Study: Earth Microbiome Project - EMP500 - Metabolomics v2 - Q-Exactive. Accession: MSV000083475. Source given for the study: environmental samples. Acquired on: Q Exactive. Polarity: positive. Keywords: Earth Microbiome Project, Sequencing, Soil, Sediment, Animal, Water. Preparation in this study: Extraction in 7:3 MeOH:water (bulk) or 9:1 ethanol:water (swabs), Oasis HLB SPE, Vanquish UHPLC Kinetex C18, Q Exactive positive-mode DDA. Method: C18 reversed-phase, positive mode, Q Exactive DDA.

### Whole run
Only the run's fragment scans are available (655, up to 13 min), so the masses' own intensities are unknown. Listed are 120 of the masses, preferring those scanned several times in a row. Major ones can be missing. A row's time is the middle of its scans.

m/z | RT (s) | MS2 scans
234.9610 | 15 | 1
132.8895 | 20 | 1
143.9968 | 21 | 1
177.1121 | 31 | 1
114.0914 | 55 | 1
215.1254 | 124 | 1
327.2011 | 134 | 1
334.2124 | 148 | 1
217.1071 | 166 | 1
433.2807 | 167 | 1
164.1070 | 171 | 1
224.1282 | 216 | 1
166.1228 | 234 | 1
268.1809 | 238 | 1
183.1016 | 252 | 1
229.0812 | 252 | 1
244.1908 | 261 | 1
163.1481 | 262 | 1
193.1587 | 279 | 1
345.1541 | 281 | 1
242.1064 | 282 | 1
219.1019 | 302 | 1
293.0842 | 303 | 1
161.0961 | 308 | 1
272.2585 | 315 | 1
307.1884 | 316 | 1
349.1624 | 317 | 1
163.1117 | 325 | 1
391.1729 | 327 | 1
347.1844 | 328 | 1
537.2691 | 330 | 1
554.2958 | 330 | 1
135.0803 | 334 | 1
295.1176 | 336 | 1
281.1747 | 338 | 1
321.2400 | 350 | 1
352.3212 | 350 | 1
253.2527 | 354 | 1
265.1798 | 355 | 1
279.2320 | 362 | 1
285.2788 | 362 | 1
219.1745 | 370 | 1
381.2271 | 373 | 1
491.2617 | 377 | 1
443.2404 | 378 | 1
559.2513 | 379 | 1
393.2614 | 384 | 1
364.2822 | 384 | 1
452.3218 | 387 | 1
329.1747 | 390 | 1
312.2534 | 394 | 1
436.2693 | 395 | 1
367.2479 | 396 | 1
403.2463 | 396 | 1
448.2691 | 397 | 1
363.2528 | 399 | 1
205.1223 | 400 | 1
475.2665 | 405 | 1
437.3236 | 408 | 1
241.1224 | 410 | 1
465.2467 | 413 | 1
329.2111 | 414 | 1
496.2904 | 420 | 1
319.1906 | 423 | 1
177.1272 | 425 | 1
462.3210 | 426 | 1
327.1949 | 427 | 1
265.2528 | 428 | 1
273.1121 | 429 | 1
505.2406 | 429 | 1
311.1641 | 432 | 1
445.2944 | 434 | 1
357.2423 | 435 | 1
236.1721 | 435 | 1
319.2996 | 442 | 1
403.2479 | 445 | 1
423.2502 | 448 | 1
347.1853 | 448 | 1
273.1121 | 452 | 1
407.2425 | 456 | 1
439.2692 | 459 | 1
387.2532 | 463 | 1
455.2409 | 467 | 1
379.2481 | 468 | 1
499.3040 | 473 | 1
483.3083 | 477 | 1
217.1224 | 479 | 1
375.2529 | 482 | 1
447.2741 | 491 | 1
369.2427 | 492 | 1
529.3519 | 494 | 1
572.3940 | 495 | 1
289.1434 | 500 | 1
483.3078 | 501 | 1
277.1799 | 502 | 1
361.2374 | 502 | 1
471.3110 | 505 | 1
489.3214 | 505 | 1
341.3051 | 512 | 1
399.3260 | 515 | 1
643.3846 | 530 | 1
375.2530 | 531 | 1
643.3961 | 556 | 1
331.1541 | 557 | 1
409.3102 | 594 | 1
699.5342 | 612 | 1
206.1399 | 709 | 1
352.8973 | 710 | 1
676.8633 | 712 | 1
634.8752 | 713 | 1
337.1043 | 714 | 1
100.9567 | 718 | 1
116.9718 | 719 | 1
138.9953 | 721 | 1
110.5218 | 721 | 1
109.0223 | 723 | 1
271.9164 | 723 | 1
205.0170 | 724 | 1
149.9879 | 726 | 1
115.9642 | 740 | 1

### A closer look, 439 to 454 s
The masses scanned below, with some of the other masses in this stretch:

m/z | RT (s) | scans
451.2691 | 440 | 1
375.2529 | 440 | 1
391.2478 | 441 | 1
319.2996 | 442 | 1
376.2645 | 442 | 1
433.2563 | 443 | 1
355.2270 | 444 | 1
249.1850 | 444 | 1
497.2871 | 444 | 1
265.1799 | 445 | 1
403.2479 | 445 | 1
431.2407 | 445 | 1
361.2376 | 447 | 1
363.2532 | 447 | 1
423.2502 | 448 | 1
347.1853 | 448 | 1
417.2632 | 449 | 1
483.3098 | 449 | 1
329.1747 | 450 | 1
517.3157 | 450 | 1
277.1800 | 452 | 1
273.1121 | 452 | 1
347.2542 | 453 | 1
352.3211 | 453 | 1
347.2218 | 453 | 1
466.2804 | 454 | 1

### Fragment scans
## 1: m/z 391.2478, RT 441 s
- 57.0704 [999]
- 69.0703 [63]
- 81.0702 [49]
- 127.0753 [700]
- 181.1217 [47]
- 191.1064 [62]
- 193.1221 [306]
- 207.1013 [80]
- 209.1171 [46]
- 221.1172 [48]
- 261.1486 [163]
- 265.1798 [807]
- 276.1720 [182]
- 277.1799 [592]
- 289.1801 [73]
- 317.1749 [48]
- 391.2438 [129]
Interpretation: Ion C23H35O5+, likely [M+H]+ of C23H34O5; structure open.
Peak assignments: m/z 57.0704 C4H9+ | m/z 69.0703 C5H9+ | m/z 81.0702 C6H9+ | m/z 127.0753 C7H11O2+ | m/z 181.1217 C11H17O2+ | m/z 191.1064 C12H15O2+ | m/z 193.1221 C12H17O2+ | m/z 207.1013 C12H15O3+ | m/z 209.1171 C12H17O3+ | m/z 221.1172 C13H17O3+ | m/z 261.1486 C16H21O3+ | m/z 265.1798 C16H25O3+ | m/z 276.1720 C17H24O3+• | m/z 277.1799 C17H25O3+ | m/z 289.1801 C18H25O3+ | m/z 317.1749 C19H25O4+ (loss of C4H10O) | m/z 391.2438 C23H35O5+ precursor

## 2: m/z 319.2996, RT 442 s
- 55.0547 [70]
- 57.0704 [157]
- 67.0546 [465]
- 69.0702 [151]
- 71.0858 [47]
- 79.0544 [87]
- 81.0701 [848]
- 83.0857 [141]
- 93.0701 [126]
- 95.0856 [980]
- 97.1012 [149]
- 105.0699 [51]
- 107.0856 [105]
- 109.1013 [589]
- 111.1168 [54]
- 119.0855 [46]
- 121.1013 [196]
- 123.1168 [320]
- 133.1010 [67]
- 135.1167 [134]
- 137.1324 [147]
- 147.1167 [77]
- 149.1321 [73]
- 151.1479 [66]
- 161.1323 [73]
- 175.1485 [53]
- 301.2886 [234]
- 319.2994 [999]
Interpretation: Ion C22H39O+, likely [M+H-H2O]+ of C22H40O2; structure open. Likely class: Fatty Acyls.
Peak assignments: m/z 55.0547 C4H7+ | m/z 57.0704 C4H9+ | m/z 67.0546 C5H7+ | m/z 69.0702 C5H9+ | m/z 71.0858 C5H11+ | m/z 79.0544 C6H7+ | m/z 81.0701 C6H9+ | m/z 83.0857 C6H11+ | m/z 93.0701 C7H9+ | m/z 95.0856 C7H11+ | m/z 97.1012 C7H13+ | m/z 105.0699 C8H9+ | m/z 107.0856 C8H11+ | m/z 109.1013 C8H13+ | m/z 111.1168 C8H15+ | m/z 119.0855 C9H11+ | m/z 121.1013 C9H13+ | m/z 123.1168 C9H15+ | m/z 133.1010 C10H13+ | m/z 135.1167 C10H15+ | m/z 137.1324 C10H17+ | m/z 147.1167 C11H15+ | m/z 149.1321 C11H17+ | m/z 151.1479 C11H19+ | m/z 161.1323 C12H17+ | m/z 175.1485 C13H19+ | m/z 301.2886 C22H37+ (loss of H2O) | m/z 319.2994 C22H39O+ precursor

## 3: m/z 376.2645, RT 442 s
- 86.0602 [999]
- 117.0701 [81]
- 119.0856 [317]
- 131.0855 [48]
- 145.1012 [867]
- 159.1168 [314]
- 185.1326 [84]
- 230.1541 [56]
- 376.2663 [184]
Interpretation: Best ion formula, uncertain: C26H34NO+.
Peak assignments: m/z 86.0602 C4H8NO+ | m/z 117.0701 C9H9+ | m/z 119.0856 C9H11+ | m/z 131.0855 C10H11+ | m/z 145.1012 C11H13+ | m/z 159.1168 C12H15+ | m/z 185.1326 C14H17+ | m/z 230.1541 C15H20NO+ | m/z 376.2663 C26H34NO+ precursor

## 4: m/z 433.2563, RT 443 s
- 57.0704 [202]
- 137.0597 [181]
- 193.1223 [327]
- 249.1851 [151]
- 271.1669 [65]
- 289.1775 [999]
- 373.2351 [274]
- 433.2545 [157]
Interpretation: Best ion formula, uncertain: C23H38NaO6+.
Peak assignments: m/z 57.0704 C4H9+ | m/z 137.0597 C8H9O2+ | m/z 193.1223 C12H17O2+ | m/z 249.1851 C16H25O2+ | m/z 271.1669 C16H24NaO2+ | m/z 289.1775 C16H26NaO3+ | m/z 373.2351 C21H34NaO4+ (loss of C2H4O2) | m/z 433.2545 C23H38NaO6+ precursor

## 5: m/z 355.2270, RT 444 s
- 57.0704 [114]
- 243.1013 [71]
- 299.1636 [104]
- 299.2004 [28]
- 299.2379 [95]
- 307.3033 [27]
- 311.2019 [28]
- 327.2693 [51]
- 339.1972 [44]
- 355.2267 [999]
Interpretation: Composition C23H31O3+; not identified further.
Peak assignments: m/z 57.0704 C4H9+ | m/z 243.1013 C15H15O3+ | m/z 299.1636 C19H23O3+ (loss of C4H8) | m/z 299.2004 C20H27O2+ (loss of C3H4O) | m/z 299.2379 C21H31O+ (loss of C2O2) | m/z 355.2267 C23H31O3+ precursor

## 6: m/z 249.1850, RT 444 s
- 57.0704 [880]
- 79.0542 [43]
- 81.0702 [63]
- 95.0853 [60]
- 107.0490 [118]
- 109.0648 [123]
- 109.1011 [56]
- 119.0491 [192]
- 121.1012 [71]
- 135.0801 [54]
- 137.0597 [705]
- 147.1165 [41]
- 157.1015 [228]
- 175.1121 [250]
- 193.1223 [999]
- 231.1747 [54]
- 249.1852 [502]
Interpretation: Composition C16H25O2+; not identified further.
Peak assignments: m/z 57.0704 C4H9+ | m/z 79.0542 C6H7+ | m/z 81.0702 C6H9+ | m/z 95.0853 C7H11+ | m/z 107.0490 C7H7O+ | m/z 109.0648 C7H9O+ | m/z 109.1011 C8H13+ | m/z 119.0491 C8H7O+ | m/z 121.1012 C9H13+ | m/z 135.0801 C9H11O+ | m/z 137.0597 C8H9O2+ | m/z 147.1165 C11H15+ | m/z 175.1121 C12H15O+ (loss of C4H10O) | m/z 193.1223 C12H17O2+ (loss of C4H8) | m/z 231.1747 C16H23O+ (loss of H2O) | m/z 249.1852 C16H25O2+ precursor

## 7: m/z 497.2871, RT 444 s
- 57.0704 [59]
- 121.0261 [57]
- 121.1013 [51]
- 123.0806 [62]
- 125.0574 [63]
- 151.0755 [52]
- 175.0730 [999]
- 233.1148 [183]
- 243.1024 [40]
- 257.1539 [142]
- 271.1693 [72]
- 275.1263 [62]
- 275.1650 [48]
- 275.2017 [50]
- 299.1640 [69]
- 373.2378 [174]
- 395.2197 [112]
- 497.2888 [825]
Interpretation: By mass alone: 151.0755 C9H11O2+, 123.0806 C8H11O+, 121.1013 C9H13+, 57.0704 C4H9+. Formula: undetermined. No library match.

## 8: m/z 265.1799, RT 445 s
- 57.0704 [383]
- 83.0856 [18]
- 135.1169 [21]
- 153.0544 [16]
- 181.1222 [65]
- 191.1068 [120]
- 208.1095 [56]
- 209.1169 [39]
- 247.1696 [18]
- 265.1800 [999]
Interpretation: Composition C16H25O3+; not identified further.
Peak assignments: m/z 57.0704 C4H9+ | m/z 83.0856 C6H11+ | m/z 135.1169 C10H15+ | m/z 153.0544 C8H9O3+ | m/z 181.1222 C11H17O2+ (loss of C5H8O) | m/z 191.1068 C12H15O2+ (loss of C4H10O) | m/z 208.1095 C12H16O3+• | m/z 209.1169 C12H17O3+ (loss of C4H8) | m/z 247.1696 C16H23O2+ (loss of H2O) | m/z 265.1800 C16H25O3+ precursor

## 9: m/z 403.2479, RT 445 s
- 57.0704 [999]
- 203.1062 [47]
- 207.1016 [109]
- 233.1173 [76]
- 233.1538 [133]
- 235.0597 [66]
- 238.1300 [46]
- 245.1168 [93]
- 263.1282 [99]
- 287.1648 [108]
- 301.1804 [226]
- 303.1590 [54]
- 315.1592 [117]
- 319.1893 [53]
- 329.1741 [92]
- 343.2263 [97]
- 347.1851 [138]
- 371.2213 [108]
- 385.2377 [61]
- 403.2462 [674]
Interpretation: Ion C24H35O5+, likely [M+H]+ of C24H34O5; structure open. Likely class: Benzene and substituted derivatives.
Peak assignments: m/z 57.0704 C4H9+ | m/z 203.1062 C13H15O2+ | m/z 207.1016 C12H15O3+ | m/z 233.1173 C14H17O3+ | m/z 233.1538 C15H21O2+ | m/z 235.0597 C12H11O5+ | m/z 245.1168 C15H17O3+ | m/z 263.1282 C15H19O4+ | m/z 287.1648 C18H23O3+ | m/z 301.1804 C19H25O3+ | m/z 303.1590 C18H23O4+ | m/z 315.1592 C19H23O4+ (loss of C5H12O) | m/z 329.1741 C20H25O4+ (loss of C4H10O) | m/z 343.2263 C22H31O3+ (loss of C2H4O2) | m/z 347.1851 C20H27O5+ (loss of C4H8) | m/z 371.2213 C23H31O4+ (loss of CH4O) | m/z 385.2377 C24H33O4+ (loss of H2O) | m/z 403.2462 C24H35O5+ precursor

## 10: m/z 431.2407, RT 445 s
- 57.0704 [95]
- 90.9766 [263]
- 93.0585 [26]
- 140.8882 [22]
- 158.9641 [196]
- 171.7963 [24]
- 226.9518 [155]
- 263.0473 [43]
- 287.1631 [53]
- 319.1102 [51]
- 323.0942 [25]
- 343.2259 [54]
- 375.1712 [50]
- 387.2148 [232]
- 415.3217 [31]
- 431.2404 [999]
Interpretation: Composition C23H36NaO6+; not identified further. Another ion of the same compound would help confirm this.

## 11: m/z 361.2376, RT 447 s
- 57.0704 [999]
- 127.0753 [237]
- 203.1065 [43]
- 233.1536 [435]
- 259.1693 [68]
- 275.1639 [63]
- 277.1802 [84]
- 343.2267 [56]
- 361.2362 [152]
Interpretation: Composition C22H33O4+; not identified further.
Peak assignments: m/z 57.0704 C4H9+ | m/z 127.0753 C7H11O2+ | m/z 203.1065 C13H15O2+ | m/z 233.1536 C15H21O2+ | m/z 259.1693 C17H23O2+ | m/z 275.1639 C17H23O3+ (loss of C5H10O) | m/z 277.1802 C17H25O3+ (loss of C5H8O) | m/z 343.2267 C22H31O3+ (loss of H2O) | m/z 361.2362 C22H33O4+ precursor

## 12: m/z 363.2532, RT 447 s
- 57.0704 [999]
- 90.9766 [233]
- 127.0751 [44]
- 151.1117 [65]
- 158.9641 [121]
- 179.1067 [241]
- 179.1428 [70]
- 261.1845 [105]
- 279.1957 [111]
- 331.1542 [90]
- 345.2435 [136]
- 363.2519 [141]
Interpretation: Composition C22H35O4+; not identified further.
Peak assignments: m/z 57.0704 C4H9+ | m/z 127.0751 C7H11O2+ | m/z 151.1117 C10H15O+ | m/z 179.1067 C11H15O2+ | m/z 179.1428 C12H19O+ | m/z 261.1845 C17H25O2+ | m/z 279.1957 C17H27O3+ (loss of C5H8O) | m/z 345.2435 C22H33O3+ (loss of H2O) | m/z 363.2519 C22H35O4+ precursor

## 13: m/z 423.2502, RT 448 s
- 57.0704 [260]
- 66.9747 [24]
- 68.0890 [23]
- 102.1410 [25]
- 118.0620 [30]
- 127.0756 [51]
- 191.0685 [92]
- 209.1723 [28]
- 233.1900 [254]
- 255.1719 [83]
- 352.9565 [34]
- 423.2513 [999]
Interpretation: Ion C20H40O7P+, likely [M+H]+ of C20H39O7P; structure open. This scan alone may not settle the call.
Peak assignments: m/z 57.0704 C4H9+ | m/z 127.0756 C7H11O2+ | m/z 255.1719 C11H28O4P+ | m/z 423.2513 C20H40O7P+ precursor
Ranked candidates for C20H39O7P [M+H]+: dibutyl 2-dibutoxyphosphorylbutanedioate, CCCCOC(=O)CC(C(=O)OCCCC)P(=O)(OCCCC)OCCCC 27% | (1,4-dioctoxy-1,4-dioxobutan-2-yl)phosphonic acid, CCCCCCCCOC(=O)CC(C(=O)OCCCCCCCC)P(=O)(O)O 8% | not listed 65%

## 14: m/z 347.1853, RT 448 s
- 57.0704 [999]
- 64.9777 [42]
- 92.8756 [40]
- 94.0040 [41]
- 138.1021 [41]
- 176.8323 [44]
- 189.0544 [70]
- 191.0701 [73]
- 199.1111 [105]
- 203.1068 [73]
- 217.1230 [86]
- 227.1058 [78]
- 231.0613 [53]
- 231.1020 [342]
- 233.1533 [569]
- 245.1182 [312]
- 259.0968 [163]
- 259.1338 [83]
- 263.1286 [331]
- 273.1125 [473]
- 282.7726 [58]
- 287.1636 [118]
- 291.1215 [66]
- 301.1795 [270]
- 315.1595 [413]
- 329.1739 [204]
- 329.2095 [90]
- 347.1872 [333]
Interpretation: Composition C20H27O5+; not identified further.
Peak assignments: m/z 57.0704 C4H9+ | m/z 189.0544 C11H9O3+ | m/z 191.0701 C11H11O3+ | m/z 199.1111 C14H15O+ | m/z 203.1068 C13H15O2+ | m/z 217.1230 C14H17O2+ | m/z 227.1058 C15H15O2+ | m/z 231.1020 C14H15O3+ | m/z 233.1533 C15H21O2+ | m/z 245.1182 C15H17O3+ | m/z 259.0968 C15H15O4+ (loss of C5H12O) | m/z 259.1338 C16H19O3+ (loss of C4H8O2) | m/z 263.1286 C15H19O4+ (loss of C5H8O) | m/z 273.1125 C16H17O4+ (loss of C4H10O) | m/z 287.1636 C18H23O3+ (loss of C2H4O2) | m/z 301.1795 C19H25O3+ (loss of CH2O2) | m/z 315.1595 C19H23O4+ (loss of CH4O) | m/z 329.1739 C20H25O4+ (loss of H2O) | m/z 347.1872 C20H27O5+ precursor

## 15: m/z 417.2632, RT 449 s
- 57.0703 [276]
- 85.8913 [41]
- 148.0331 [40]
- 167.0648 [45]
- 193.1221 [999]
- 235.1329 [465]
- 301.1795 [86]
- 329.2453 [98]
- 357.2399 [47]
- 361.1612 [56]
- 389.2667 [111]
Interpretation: Best ion formula, uncertain: C25H37O5+.
Peak assignments: m/z 57.0703 C4H9+ | m/z 193.1221 C12H17O2+ | m/z 235.1329 C14H19O3+ | m/z 301.1795 C19H25O3+

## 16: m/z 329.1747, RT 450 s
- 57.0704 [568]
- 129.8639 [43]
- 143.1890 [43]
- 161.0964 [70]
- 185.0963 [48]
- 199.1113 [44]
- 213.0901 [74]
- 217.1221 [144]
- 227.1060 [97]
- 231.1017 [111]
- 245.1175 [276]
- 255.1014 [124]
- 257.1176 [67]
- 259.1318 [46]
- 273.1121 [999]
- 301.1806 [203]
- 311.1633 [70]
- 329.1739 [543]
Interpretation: Composition C20H25O4+; not identified further.
Peak assignments: m/z 57.0704 C4H9+ | m/z 161.0964 C11H13O+ | m/z 185.0963 C13H13O+ | m/z 199.1113 C14H15O+ | m/z 213.0901 C14H13O2+ | m/z 217.1221 C14H17O2+ | m/z 227.1060 C15H15O2+ | m/z 231.1017 C14H15O3+ (loss of C6H10O) | m/z 245.1175 C15H17O3+ (loss of C5H8O) | m/z 255.1014 C16H15O3+ (loss of C4H10O) | m/z 257.1176 C16H17O3+ (loss of C4H8O) | m/z 273.1121 C16H17O4+ (loss of C4H8) | m/z 301.1806 C19H25O3+ (loss of CO) | m/z 311.1633 C20H23O3+ (loss of H2O) | m/z 329.1739 C20H25O4+ precursor

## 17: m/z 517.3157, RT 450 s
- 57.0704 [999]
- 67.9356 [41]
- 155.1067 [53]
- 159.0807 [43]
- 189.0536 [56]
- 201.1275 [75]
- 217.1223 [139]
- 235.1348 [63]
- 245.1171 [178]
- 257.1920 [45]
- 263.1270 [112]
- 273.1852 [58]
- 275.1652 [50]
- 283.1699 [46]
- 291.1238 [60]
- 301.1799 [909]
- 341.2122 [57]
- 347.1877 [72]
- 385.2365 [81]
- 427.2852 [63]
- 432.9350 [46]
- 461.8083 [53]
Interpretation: By mass alone: 155.1067 C9H15O2+, 57.0704 C4H9+. Formula: undetermined. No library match.

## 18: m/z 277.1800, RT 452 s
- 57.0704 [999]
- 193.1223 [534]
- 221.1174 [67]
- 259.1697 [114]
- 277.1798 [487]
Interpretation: Composition C17H25O3+; not identified further.
Peak assignments: m/z 57.0704 C4H9+ | m/z 193.1223 C12H17O2+ (loss of C5H8O) | m/z 221.1174 C13H17O3+ (loss of C4H8) | m/z 259.1697 C17H23O2+ (loss of H2O) | m/z 277.1798 C17H25O3+ precursor

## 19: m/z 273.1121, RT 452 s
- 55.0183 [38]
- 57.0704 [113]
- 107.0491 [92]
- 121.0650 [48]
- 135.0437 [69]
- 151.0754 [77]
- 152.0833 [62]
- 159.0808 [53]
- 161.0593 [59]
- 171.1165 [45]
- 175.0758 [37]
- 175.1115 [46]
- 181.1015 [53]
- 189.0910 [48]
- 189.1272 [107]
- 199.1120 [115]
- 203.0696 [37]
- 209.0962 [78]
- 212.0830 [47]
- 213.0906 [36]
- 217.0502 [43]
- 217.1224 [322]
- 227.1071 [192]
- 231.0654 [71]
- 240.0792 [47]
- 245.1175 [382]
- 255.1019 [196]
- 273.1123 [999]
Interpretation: Composition C16H17O4+; not identified further.
Peak assignments: m/z 55.0183 C3H3O+ | m/z 57.0704 C4H9+ | m/z 107.0491 C7H7O+ | m/z 121.0650 C8H9O+ | m/z 135.0437 C8H7O2+ | m/z 151.0754 C9H11O2+ | m/z 152.0833 C9H12O2+• | m/z 159.0808 C11H11O+ | m/z 161.0593 C10H9O2+ | m/z 171.1165 C13H15+ | m/z 175.0758 C11H11O2+ (loss of C5H6O2) | m/z 175.1115 C12H15O+ (loss of C4H2O3) | m/z 181.1015 C14H13+ (loss of C2H4O4) | m/z 189.0910 C12H13O2+ (loss of C4H4O2) | m/z 189.1272 C13H17O+ (loss of C3O3) | m/z 199.1120 C14H15O+ (loss of C2H2O3) | m/z 203.0696 C12H11O3+ (loss of C4H6O) | m/z 209.0962 C15H13O+ (loss of CH2O2 + H2O) | m/z 212.0830 C14H12O2+• | m/z 213.0906 C14H13O2+ (loss of C2H4O2) | m/z 217.0502 C12H9O4+ (loss of C4H8) | m/z 217.1224 C14H17O2+ (loss of C2O2) | m/z 227.1071 C15H15O2+ (loss of CH2O2) | m/z 231.0654 C13H11O4+ (loss of C3H6) | m/z 245.1175 C15H17O3+ (loss of CO) | m/z 255.1019 C16H15O3+ (loss of H2O) | m/z 273.1123 C16H17O4+ precursor

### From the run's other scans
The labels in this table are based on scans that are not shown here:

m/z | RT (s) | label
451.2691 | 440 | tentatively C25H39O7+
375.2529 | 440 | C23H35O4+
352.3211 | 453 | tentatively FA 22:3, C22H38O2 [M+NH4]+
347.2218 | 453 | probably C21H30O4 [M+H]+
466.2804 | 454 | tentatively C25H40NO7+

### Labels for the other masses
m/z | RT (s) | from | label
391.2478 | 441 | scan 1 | probably C23H34O5 [M+H]+
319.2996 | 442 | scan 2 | probably C22H40O2 [M+H-H2O]+
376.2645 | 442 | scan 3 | tentatively C26H34NO+
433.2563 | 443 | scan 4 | tentatively C23H38NaO6+
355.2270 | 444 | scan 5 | C23H31O3+
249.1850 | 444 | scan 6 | C16H25O2+
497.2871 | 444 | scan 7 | unlabelled
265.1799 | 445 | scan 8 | C16H25O3+
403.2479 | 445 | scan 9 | probably C24H34O5 [M+H]+
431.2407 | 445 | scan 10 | probably C23H36NaO6+
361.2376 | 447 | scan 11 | C22H33O4+
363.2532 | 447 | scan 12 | C22H35O4+
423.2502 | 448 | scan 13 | probably C20H39O7P [M+H]+
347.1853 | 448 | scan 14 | C20H27O5+
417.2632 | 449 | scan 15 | tentatively C25H37O5+
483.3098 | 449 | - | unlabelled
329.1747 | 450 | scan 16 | C20H25O4+
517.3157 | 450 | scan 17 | unlabelled
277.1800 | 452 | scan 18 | C17H25O3+
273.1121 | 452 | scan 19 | C16H17O4+
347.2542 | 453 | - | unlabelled